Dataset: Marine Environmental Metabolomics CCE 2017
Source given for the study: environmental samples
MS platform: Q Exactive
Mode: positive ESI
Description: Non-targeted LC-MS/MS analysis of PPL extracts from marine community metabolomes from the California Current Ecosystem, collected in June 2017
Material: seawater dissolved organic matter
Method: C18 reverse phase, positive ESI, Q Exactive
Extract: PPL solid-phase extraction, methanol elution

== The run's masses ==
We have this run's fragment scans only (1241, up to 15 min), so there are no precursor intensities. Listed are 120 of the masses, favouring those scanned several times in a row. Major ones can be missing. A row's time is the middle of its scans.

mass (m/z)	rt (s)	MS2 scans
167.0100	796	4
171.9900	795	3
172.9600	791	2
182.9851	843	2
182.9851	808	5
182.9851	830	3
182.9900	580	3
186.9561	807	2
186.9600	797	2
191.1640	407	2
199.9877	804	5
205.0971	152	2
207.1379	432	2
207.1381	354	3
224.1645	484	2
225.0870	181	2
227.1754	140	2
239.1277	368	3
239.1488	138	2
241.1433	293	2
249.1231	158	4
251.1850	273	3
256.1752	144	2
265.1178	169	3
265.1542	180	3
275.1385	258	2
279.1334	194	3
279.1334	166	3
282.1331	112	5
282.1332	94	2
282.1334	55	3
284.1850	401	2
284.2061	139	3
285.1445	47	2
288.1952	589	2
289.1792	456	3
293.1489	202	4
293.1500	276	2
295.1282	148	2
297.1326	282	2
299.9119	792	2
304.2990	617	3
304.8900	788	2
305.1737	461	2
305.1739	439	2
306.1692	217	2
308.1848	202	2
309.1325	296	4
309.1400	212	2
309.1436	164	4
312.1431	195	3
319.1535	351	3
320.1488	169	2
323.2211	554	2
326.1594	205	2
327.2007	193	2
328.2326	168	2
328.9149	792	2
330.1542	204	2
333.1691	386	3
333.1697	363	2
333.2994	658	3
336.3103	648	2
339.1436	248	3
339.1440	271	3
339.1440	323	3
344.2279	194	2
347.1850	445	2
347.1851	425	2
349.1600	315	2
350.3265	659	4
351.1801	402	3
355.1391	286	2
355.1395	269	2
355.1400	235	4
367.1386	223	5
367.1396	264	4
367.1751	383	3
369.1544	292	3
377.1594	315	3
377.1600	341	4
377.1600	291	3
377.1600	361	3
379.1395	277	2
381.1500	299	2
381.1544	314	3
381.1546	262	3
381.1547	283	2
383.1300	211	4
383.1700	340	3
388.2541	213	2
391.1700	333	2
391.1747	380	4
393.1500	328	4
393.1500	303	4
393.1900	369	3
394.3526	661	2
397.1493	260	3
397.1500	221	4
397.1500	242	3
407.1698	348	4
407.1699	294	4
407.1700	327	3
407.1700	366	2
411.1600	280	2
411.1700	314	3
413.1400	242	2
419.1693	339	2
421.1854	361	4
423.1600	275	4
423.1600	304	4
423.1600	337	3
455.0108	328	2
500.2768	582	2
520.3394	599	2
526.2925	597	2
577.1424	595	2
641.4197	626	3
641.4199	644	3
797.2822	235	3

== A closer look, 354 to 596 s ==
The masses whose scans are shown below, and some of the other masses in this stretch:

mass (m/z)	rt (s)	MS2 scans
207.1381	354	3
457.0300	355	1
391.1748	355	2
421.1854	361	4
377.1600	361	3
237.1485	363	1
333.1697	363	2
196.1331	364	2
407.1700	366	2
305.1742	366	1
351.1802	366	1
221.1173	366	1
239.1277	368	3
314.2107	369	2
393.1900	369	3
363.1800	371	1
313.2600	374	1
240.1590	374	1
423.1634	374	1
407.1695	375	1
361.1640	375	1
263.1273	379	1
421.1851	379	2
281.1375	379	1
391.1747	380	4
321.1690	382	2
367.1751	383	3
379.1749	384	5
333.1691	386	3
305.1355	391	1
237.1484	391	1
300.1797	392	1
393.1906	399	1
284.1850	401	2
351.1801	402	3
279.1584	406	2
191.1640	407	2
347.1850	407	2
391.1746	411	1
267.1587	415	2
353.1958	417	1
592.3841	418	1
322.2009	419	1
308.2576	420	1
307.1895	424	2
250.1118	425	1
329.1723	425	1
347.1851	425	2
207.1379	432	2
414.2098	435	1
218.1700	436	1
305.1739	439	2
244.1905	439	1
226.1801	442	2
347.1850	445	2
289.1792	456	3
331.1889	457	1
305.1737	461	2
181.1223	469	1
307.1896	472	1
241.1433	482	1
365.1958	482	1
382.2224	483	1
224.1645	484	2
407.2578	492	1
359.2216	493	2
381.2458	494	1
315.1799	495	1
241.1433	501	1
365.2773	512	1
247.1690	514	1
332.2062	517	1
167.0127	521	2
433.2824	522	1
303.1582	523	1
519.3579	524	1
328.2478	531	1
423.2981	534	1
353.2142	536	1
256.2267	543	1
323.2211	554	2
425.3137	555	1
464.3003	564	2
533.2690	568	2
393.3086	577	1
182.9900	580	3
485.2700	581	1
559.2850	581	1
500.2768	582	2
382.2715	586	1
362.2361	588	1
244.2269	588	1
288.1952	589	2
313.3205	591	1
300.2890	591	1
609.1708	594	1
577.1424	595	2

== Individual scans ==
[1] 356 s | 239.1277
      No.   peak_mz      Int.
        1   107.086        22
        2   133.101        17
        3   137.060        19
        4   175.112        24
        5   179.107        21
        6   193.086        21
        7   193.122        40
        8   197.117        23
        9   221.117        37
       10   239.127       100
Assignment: C13H19O4+; most likely C13H18O4 as [M+H]+. No structure assigned.
Assigned peaks:
107.086 C8H11+
133.101 C10H13+
137.060 C8H9O2+
175.112 C12H15O+
179.107 C11H15O2+
193.086 C11H13O3+
193.122 C12H17O2+
197.117 C11H17O3+
221.117 C13H17O3+
239.127 C13H19O4+ precursor

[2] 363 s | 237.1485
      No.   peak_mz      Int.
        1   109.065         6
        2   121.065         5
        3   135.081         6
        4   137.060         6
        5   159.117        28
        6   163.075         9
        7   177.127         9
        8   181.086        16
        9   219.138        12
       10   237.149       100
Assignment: C14H21O3+; most likely C14H20O3 as [M+H]+. No structure assigned.
Assigned peaks:
109.065 C7H9O+
121.065 C8H9O+
135.081 C9H11O+
137.060 C8H9O2+
159.117 C12H15+
163.075 C10H11O2+
177.127 C12H17O+
181.086 C10H13O3+
219.138 C14H19O2+
237.149 C14H21O3+ precursor

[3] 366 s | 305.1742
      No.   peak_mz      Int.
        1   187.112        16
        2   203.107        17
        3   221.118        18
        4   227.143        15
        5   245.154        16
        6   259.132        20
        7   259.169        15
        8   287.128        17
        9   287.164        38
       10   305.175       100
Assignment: The ion is C18H25O4+.
Assigned peaks:
187.112 C13H15O+
203.107 C13H15O2+
221.118 C13H17O3+
227.143 C16H19O+
245.154 C16H21O2+
259.169 C17H23O2+
287.164 C18H23O3+
305.175 C18H25O4+ precursor

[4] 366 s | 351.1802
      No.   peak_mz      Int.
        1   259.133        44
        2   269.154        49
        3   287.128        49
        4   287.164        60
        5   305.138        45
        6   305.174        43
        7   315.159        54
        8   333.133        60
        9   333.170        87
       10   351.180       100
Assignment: C19H27O6+; most likely C19H26O6 as [M+H]+. No structure assigned.
Assigned peaks:
259.133 C16H19O3+
269.154 C18H21O2+
287.128 C17H19O4+
287.164 C18H23O3+
305.138 C17H21O5+
315.159 C19H23O4+
333.170 C19H25O5+
351.180 C19H27O6+ precursor

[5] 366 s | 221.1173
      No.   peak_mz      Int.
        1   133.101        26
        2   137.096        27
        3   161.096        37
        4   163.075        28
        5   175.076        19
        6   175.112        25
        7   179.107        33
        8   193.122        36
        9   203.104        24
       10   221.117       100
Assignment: Elutes with scan 1, and together they fit one molecule, C13H18O4, as [M+H]+ there and [M+H-H2O]+ here. The ion is then C13H17O3+.
Assigned peaks:
133.101 C10H13+
137.096 C9H13O+
161.096 C11H13O+
163.075 C10H11O2+
175.076 C11H11O2+
175.112 C12H15O+
179.107 C11H15O2+
193.122 C12H17O2+
221.117 C13H17O3+ precursor

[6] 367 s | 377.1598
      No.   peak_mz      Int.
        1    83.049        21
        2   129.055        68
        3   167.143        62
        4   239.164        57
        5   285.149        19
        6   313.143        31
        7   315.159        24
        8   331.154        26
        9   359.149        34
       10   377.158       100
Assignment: The ion is C20H25O7+.
Assigned peaks:
83.049 C5H7O+
129.055 C6H9O3+
167.143 C11H19O+
285.149 C18H21O3+
313.143 C19H21O4+
315.159 C19H23O4+
331.154 C19H23O5+
359.149 C20H23O6+
377.158 C20H25O7+ precursor

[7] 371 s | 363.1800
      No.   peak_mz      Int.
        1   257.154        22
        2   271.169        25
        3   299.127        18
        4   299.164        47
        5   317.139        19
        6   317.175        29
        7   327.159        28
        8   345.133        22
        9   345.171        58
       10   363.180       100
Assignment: C20H27O6+; most likely C20H26O6 as [M+H]+. No structure assigned.
Assigned peaks:
257.154 C17H21O2+
271.169 C18H23O2+
299.127 C18H19O4+
299.164 C19H23O3+
317.139 C18H21O5+
317.175 C19H25O4+
327.159 C20H23O4+
345.171 C20H25O5+
363.180 C20H27O6+ precursor

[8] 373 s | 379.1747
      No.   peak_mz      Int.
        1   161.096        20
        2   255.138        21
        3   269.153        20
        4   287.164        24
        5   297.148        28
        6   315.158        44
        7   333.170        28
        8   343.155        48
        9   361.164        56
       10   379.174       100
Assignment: C20H27O7+; most likely C20H26O7 as [M+H]+. No structure assigned.
Assigned peaks:
161.096 C11H13O+
255.138 C17H19O2+
269.153 C18H21O2+
287.164 C18H23O3+
297.148 C19H21O3+
315.158 C19H23O4+
333.170 C19H25O5+
343.155 C20H23O5+
361.164 C20H25O6+
379.174 C20H27O7+ precursor

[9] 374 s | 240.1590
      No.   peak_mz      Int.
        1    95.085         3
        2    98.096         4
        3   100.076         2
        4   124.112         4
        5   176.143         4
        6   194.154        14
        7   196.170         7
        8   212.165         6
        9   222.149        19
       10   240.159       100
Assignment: The ion is C13H22NO3+.
Assigned peaks:
95.085 C7H11+
98.096 C6H12N+
100.076 C5H10NO+
124.112 C8H14N+
176.143 C12H18N+
194.154 C12H20NO+
196.170 C12H22NO+
212.165 C12H22NO2+
222.149 C13H20NO2+
240.159 C13H22NO3+ precursor

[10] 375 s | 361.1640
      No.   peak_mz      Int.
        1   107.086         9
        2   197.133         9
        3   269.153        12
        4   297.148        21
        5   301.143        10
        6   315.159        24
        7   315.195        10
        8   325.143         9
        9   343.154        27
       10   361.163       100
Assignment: The ion is C20H25O6+.
Assigned peaks:
107.086 C8H11+
197.133 C15H17+
269.153 C18H21O2+
297.148 C19H21O3+
301.143 C18H21O4+
315.159 C19H23O4+
325.143 C20H21O4+
343.154 C20H23O5+
361.163 C20H25O6+ precursor

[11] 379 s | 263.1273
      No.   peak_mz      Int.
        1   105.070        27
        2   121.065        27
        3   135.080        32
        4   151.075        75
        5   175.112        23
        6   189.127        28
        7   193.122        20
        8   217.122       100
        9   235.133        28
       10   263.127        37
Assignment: The ion is C15H19O4+.
Assigned peaks:
105.070 C8H9+
121.065 C8H9O+
135.080 C9H11O+
151.075 C9H11O2+
175.112 C12H15O+
189.127 C13H17O+
193.122 C12H17O2+
217.122 C14H17O2+
235.133 C14H19O3+
263.127 C15H19O4+ precursor

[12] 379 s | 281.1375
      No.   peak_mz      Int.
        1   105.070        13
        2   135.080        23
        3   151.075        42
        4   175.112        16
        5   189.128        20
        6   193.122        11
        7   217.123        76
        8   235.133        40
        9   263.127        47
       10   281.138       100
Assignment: C15H21O5+; most likely C15H20O5 as [M+H]+. No structure assigned.
Assigned peaks:
105.070 C8H9+
135.080 C9H11O+
151.075 C9H11O2+
175.112 C12H15O+
189.128 C13H17O+
193.122 C12H17O2+
217.123 C14H17O2+
235.133 C14H19O3+
263.127 C15H19O4+
281.138 C15H21O5+ precursor

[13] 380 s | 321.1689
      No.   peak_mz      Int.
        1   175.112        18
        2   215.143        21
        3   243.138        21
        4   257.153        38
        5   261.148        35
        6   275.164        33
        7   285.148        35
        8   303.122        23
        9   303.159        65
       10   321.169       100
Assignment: The ion is C18H25O5+.
Assigned peaks:
175.112 C12H15O+
215.143 C15H19O+
243.138 C16H19O2+
257.153 C17H21O2+
261.148 C16H21O3+
275.164 C17H23O3+
285.148 C18H21O3+
303.159 C18H23O4+
321.169 C18H25O5+ precursor

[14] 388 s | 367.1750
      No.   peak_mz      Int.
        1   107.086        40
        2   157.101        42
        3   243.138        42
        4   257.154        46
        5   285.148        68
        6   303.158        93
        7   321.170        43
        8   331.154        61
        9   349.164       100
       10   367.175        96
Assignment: The ion is C19H27O7+.
Assigned peaks:
107.086 C8H11+
157.101 C12H13+
243.138 C16H19O2+
257.154 C17H21O2+
285.148 C18H21O3+
303.158 C18H23O4+
321.170 C18H25O5+
331.154 C19H23O5+
349.164 C19H25O6+
367.175 C19H27O7+ precursor

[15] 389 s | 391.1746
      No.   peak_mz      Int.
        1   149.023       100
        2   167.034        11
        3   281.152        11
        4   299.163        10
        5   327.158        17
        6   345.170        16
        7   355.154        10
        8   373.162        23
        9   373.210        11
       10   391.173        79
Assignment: C21H27O7+; most likely C21H26O7 as [M+H]+. No structure assigned.
Assigned peaks:
149.023 C8H5O3+
167.034 C8H7O4+
327.158 C20H23O4+
345.170 C20H25O5+
355.154 C21H23O5+
391.173 C21H27O7+ precursor

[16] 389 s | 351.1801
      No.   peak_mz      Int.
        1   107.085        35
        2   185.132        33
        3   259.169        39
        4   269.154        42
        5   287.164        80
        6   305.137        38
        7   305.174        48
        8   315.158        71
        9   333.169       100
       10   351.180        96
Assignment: C19H27O6+; most likely C19H26O6 as [M+H]+. No structure assigned.
Assigned peaks:
107.085 C8H11+
185.132 C14H17+
259.169 C17H23O2+
269.154 C18H21O2+
287.164 C18H23O3+
305.137 C17H21O5+
305.174 C18H25O4+
315.158 C19H23O4+
333.169 C19H25O5+
351.180 C19H27O6+ precursor

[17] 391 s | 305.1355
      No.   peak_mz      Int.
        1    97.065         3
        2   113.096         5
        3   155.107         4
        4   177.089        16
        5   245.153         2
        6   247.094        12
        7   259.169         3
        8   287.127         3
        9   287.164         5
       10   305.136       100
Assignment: C15H22NaO5+; most likely C15H22O5 as [M+Na]+. No structure assigned.
Assigned peaks:
97.065 C6H9O+
113.096 C7H13O+
155.107 C9H15O2+
177.089 C9H14NaO2+
247.094 C12H16NaO4+
305.136 C15H22NaO5+ precursor

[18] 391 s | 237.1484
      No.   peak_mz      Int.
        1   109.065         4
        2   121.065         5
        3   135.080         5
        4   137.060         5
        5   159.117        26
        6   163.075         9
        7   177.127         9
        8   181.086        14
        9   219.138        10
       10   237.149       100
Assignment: C14H21O3+; most likely C14H20O3 as [M+H]+. No structure assigned.
Assigned peaks:
109.065 C7H9O+
121.065 C8H9O+
135.080 C9H11O+
137.060 C8H9O2+
159.117 C12H15+
163.075 C10H11O2+
177.127 C12H17O+
181.086 C10H13O3+
219.138 C14H19O2+
237.149 C14H21O3+ precursor

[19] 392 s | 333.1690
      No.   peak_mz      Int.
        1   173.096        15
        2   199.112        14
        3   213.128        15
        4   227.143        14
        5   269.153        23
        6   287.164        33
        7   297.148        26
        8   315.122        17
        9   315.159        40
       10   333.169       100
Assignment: The ion is C19H25O5+.
Assigned peaks:
173.096 C12H13O+
199.112 C14H15O+
213.128 C15H17O+
227.143 C16H19O+
269.153 C18H21O2+
287.164 C18H23O3+
297.148 C19H21O3+
315.159 C19H23O4+
333.169 C19H25O5+ precursor

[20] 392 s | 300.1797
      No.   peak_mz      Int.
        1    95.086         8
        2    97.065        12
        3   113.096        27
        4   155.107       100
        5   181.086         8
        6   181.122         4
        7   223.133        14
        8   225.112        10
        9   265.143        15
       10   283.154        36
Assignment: Elutes with scan 17, and the two masses fit one molecule, C15H22O5, as [M+Na]+ there and [M+NH4]+ here. The ion is then C15H26NO5+.
Assigned peaks:
95.086 C7H11+
97.065 C6H9O+
113.096 C7H13O+
155.107 C9H15O2+
181.086 C10H13O3+
223.133 C13H19O3+
225.112 C12H17O4+
265.143 C15H21O4+
283.154 C15H23O5+

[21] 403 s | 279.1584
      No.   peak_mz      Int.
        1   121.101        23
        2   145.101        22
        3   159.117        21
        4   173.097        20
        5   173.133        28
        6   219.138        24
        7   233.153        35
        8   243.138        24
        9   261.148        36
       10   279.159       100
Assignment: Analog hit: parthenolide | C=C1C(=O)OC2C1CCC(C)=CCCC1(C)OC21 | [M+H]+ | delta +30.0106 | +CH2O. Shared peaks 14, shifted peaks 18. Ion C16H23O4+, neutral C16H22O4. The link is tentative.
Assigned peaks:
121.101 C9H13+
145.101 C11H13+
159.117 C12H15+
173.097 C12H13O+
219.138 C14H19O2+
233.153 C15H21O2+
243.138 C16H19O2+
261.148 C16H21O3+
279.159 C16H23O4+ precursor

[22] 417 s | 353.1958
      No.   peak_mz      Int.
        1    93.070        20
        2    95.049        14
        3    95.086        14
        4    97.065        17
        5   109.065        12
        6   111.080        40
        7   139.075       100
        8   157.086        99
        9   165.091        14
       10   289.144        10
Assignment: The ion is C19H29O6+.
Assigned peaks:
93.070 C7H9+
95.049 C6H7O+
95.086 C7H11+
97.065 C6H9O+
109.065 C7H9O+
111.080 C7H11O+
139.075 C8H11O2+
157.086 C8H13O3+
165.091 C10H13O2+
289.144 C17H21O4+

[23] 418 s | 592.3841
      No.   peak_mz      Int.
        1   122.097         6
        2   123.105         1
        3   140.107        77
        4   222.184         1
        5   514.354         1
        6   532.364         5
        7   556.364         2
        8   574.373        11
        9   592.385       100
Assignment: The ion is C33H54NO8+.
Assigned peaks:
122.097 C8H12N+
140.107 C8H14NO+
532.364 C31H50NO6+
574.373 C33H52NO7+
592.385 C33H54NO8+ precursor

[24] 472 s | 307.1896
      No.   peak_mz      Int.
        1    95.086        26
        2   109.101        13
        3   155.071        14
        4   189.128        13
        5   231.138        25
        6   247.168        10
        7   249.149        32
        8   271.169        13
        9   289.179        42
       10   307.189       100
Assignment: Level 3: related to the [M+H]+ ion of parthenolide, C=C1C(=O)OC2C1CCC(C)=CCCC1(C)OC21, with +C3H6O (+58.0419 Da). 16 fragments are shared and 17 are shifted. Formula C18H26O4, [M+H]+. Treat the relationship as a lead only.
Assigned peaks:
95.086 C7H11+
109.101 C8H13+
189.128 C13H17O+
231.138 C15H19O2+
247.168 C16H23O2+
249.149 C15H21O3+
271.169 C18H23O2+
289.179 C18H25O3+
307.189 C18H27O4+ precursor

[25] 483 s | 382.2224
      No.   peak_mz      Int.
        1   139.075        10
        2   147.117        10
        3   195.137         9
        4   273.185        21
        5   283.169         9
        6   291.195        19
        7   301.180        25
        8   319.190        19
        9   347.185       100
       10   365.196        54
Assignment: C20H32NO6+; most likely C20H28O6 as [M+NH4]+. No structure assigned.
Assigned peaks:
139.075 C8H11O2+
147.117 C11H15+
195.137 C12H19O2+
273.185 C18H25O2+
283.169 C19H23O2+
291.195 C18H27O3+
301.180 C19H25O3+
319.190 C19H27O4+
347.185 C20H27O5+
365.196 C20H29O6+

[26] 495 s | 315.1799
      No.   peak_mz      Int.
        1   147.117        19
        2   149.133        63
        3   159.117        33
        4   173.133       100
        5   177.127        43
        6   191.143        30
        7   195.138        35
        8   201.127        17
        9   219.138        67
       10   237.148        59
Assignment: C16H27O6+; most likely C16H26O6 as [M+H]+. No structure assigned.
Assigned peaks:
147.117 C11H15+
149.133 C11H17+
159.117 C12H15+
173.133 C13H17+
177.127 C12H17O+
191.143 C13H19O+
195.138 C12H19O2+
201.127 C14H17O+
219.138 C14H19O2+
237.148 C14H21O3+

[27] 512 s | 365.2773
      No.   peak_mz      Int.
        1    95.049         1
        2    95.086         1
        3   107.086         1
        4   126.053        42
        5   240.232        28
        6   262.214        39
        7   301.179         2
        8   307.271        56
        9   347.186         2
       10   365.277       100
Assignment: Lauramidopropyl betaine, CCCCCCCCCCCC(=O)NCCC[N+](C)(C)CC(=O)[O-] or a close isomer (C19H38N2O3, [M+Na]+). Likely class: Carboxylic acids and derivatives.
Assigned peaks:
126.053 C4H9NNaO2+
240.232 C15H30NO+
262.214 C15H29NNaO+
307.271 C17H36N2NaO+
365.277 C19H38N2NaO3+ precursor

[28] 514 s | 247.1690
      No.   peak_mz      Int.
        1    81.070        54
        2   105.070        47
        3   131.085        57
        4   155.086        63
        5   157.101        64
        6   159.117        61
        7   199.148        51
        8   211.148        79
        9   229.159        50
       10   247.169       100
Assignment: The ion is C16H23O2+.
Assigned peaks:
81.070 C6H9+
105.070 C8H9+
131.085 C10H11+
157.101 C12H13+
159.117 C12H15+
199.148 C15H19+
211.148 C16H19+
229.159 C16H21O+
247.169 C16H23O2+ precursor

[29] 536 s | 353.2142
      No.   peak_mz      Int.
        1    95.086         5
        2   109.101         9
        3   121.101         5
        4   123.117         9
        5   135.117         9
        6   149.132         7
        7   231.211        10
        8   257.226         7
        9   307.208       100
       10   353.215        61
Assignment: C20H33O3S+; most likely C20H32O3S as [M+H]+. No structure assigned.
Assigned peaks:
95.086 C7H11+
109.101 C8H13+
121.101 C9H13+
123.117 C9H15+
135.117 C10H15+
149.132 C11H17+
231.211 C17H27+
257.226 C19H29+
307.208 C19H31OS+
353.215 C20H33O3S+ precursor

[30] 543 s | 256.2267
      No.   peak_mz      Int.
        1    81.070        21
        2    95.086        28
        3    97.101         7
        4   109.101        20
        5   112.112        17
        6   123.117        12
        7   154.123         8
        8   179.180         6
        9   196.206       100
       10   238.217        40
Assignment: C15H30NO2+; most likely C15H29NO2 as [M+H]+. No structure assigned.
Assigned peaks:
81.070 C6H9+
95.086 C7H11+
97.101 C7H13+
109.101 C8H13+
112.112 C7H14N+
123.117 C9H15+
154.123 C9H16NO+
179.180 C13H23+
196.206 C13H26N+
238.217 C15H28NO+

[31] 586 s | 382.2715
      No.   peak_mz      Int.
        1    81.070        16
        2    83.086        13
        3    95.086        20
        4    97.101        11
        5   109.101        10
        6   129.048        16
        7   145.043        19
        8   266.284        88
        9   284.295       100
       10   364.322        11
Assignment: Level 3: C18H40NO5P | [M+H]+ | SPBP 18:0;O2 or isomer. (sphingoid base phosphate).
Assigned peaks:
81.070 C6H9+
95.086 C7H11+
284.295 C18H38NO+

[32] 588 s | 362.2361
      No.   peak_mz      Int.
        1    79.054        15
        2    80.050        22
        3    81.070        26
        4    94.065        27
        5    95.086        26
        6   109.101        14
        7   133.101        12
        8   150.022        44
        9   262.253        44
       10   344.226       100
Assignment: C18H36NO4S+; most likely C18H35NO4S as [M+H]+. No structure assigned.
Assigned peaks:
79.054 C6H7+
80.050 C5H6N+
81.070 C6H9+
94.065 C6H8N+
95.086 C7H11+
109.101 C8H13+
133.101 C10H13+
150.022 C4H8NO3S+
262.253 C18H32N+
344.226 C18H34NO3S+

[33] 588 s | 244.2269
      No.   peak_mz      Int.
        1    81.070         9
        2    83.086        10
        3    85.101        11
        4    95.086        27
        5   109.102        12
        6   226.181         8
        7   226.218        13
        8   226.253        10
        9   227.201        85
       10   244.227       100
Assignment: The ion is C14H30NO2+. Likely class: Organonitrogen compounds.
Assigned peaks:
81.070 C6H9+
83.086 C6H11+
85.101 C6H13+
95.086 C7H11+
109.102 C8H13+
227.201 C14H27O2+
244.227 C14H30NO2+ precursor

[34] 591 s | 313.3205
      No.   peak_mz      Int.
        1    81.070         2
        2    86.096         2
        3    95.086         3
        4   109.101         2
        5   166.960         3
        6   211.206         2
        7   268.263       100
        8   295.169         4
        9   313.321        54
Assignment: Likely N-[3-(dimethylamino)propyl]tetradecanamide, CCCCCCCCCCCCCC(=O)NCCCN(C)C or a close isomer (C19H40N2O, [M+H]+). Likely class: Fatty Acyls.
Assigned peaks:
268.263 C17H34NO+
313.321 C19H41N2O+ precursor

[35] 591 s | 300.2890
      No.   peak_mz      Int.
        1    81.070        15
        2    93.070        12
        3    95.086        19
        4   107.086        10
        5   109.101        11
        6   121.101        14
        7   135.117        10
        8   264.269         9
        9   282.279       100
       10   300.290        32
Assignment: C18H38NO2+; most likely C18H37NO2 as [M+H]+. No structure assigned.
Assigned peaks:
81.070 C6H9+
93.070 C7H9+
95.086 C7H11+
107.086 C8H11+
109.101 C8H13+
121.101 C9H13+
135.117 C10H15+
264.269 C18H34N+
282.279 C18H36NO+
300.290 C18H38NO2+ precursor

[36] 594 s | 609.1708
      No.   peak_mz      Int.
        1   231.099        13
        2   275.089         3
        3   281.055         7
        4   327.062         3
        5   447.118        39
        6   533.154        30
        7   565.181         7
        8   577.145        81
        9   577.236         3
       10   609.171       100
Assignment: Neutral losses: CH4O to 577.145, C6H10O5 to 447.118.

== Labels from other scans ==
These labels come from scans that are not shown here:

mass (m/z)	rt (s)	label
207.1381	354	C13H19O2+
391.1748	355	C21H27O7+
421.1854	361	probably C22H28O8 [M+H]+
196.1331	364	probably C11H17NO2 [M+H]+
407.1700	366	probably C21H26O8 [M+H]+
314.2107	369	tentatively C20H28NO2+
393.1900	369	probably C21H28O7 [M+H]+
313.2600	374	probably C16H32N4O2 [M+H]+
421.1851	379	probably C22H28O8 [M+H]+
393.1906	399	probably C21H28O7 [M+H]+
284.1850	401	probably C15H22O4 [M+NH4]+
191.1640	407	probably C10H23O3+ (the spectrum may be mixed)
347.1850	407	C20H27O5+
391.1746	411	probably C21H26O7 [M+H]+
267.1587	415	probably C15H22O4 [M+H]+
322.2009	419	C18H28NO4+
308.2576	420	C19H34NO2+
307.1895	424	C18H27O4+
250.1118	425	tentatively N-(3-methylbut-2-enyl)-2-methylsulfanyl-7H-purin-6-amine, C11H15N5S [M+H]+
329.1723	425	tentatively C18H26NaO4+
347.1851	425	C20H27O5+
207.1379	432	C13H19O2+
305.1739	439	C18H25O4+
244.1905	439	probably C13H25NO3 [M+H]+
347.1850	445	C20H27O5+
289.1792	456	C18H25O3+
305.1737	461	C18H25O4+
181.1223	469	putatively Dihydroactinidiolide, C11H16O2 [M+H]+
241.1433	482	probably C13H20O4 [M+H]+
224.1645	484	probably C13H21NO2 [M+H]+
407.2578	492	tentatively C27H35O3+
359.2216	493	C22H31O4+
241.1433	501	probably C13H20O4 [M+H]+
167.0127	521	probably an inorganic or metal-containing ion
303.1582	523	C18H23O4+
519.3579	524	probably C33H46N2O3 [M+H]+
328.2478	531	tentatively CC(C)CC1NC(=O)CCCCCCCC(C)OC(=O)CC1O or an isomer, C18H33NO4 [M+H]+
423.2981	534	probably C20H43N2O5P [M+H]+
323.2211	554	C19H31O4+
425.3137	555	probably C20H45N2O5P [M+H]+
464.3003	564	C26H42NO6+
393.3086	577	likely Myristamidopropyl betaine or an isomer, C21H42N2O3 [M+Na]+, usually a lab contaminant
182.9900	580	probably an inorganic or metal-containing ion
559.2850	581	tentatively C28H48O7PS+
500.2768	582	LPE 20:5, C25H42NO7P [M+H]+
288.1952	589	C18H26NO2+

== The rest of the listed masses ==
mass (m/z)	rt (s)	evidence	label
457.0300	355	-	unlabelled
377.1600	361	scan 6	C20H25O7+
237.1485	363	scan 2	probably C14H20O3 [M+H]+
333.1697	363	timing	probably [M+H-H2O]+ of the molecule that gives 351.1802 (C19H26O6)
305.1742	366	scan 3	C18H25O4+
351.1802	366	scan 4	probably C19H26O6 [M+H]+
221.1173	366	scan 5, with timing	probably [M+H-H2O]+ of the molecule that gives 239.1277 (C13H18O4)
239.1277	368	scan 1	probably C13H18O4 [M+H]+
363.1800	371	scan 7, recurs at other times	probably C20H26O6 [M+H]+ (perhaps background, or a peak's tail)
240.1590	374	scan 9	C13H22NO3+
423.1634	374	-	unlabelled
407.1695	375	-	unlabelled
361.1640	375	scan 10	C20H25O6+
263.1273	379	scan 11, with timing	probably [M+H-H2O]+ of the molecule that gives 281.1375 (C15H20O5)
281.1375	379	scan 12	probably C15H20O5 [M+H]+
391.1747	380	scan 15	probably C21H26O7 [M+H]+
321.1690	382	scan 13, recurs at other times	C18H25O5+ (perhaps background, or a peak's tail)
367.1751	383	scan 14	C19H27O7+
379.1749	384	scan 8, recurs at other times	probably C20H26O7 [M+H]+ (perhaps background, or a peak's tail)
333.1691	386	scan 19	C19H25O5+
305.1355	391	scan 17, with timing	probably [M+Na]+ of the molecule that gives 300.1797 (C15H22O5)
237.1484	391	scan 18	probably C14H20O3 [M+H]+
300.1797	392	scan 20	probably C15H22O5 [M+NH4]+
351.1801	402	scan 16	probably C19H26O6 [M+H]+
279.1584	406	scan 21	probably C16H22O4 [M+H]+
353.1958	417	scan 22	C19H29O6+
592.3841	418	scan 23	C33H54NO8+
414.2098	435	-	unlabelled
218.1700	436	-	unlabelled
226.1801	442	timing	probably [M+H-H2O]+ of the molecule that gives 244.1905 (C13H25NO3)
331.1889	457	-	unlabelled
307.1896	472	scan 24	probably C18H26O4 [M+H]+
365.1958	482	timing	probably [M+H]+ of the molecule that gives 382.2224 (C20H28O6)
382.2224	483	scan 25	probably C20H28O6 [M+NH4]+
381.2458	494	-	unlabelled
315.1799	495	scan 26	probably C16H26O6 [M+H]+
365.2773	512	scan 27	Lauramidopropyl betaine or an isomer, C19H38N2O3 [M+Na]+, usually a lab contaminant
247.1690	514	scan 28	C16H23O2+
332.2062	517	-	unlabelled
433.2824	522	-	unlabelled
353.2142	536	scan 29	probably C20H32O3S [M+H]+
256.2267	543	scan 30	probably C15H29NO2 [M+H]+
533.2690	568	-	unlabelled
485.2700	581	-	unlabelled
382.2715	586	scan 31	tentatively SPBP 18:0;O2 or an isomer, C18H40NO5P [M+H]+
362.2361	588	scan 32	probably C18H35NO4S [M+H]+
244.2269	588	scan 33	C14H30NO2+
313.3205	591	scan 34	likely N-[3-(dimethylamino)propyl]tetradecanamide or an isomer, C19H40N2O [M+H]+, usually a lab contaminant
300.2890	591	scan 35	probably C18H37NO2 [M+H]+
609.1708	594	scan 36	unlabelled
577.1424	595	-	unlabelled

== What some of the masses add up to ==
- At 366 s, 2 masses probably come from one molecule, C19H26O6: 351.1802 [M+H]+ and 333.1697 [M+H-H2O]+.
- At 368 s, 2 masses probably come from one molecule, C13H18O4: 239.1277 [M+H]+ and 221.1173 [M+H-H2O]+.
- At 379 s, 2 masses probably come from one molecule, C15H20O5: 281.1375 [M+H]+ and 263.1273 [M+H-H2O]+.
- At 392 s, 2 masses probably come from one molecule, C15H22O5: 300.1797 [M+NH4]+ and 305.1355 [M+Na]+.
- At 439 s, 2 masses probably come from one molecule, C13H25NO3: 244.1905 [M+H]+ and 226.1801 [M+H-H2O]+.
- At 483 s, 2 masses probably come from one molecule, C20H28O6: 382.2224 [M+NH4]+ and 365.1958 [M+H]+.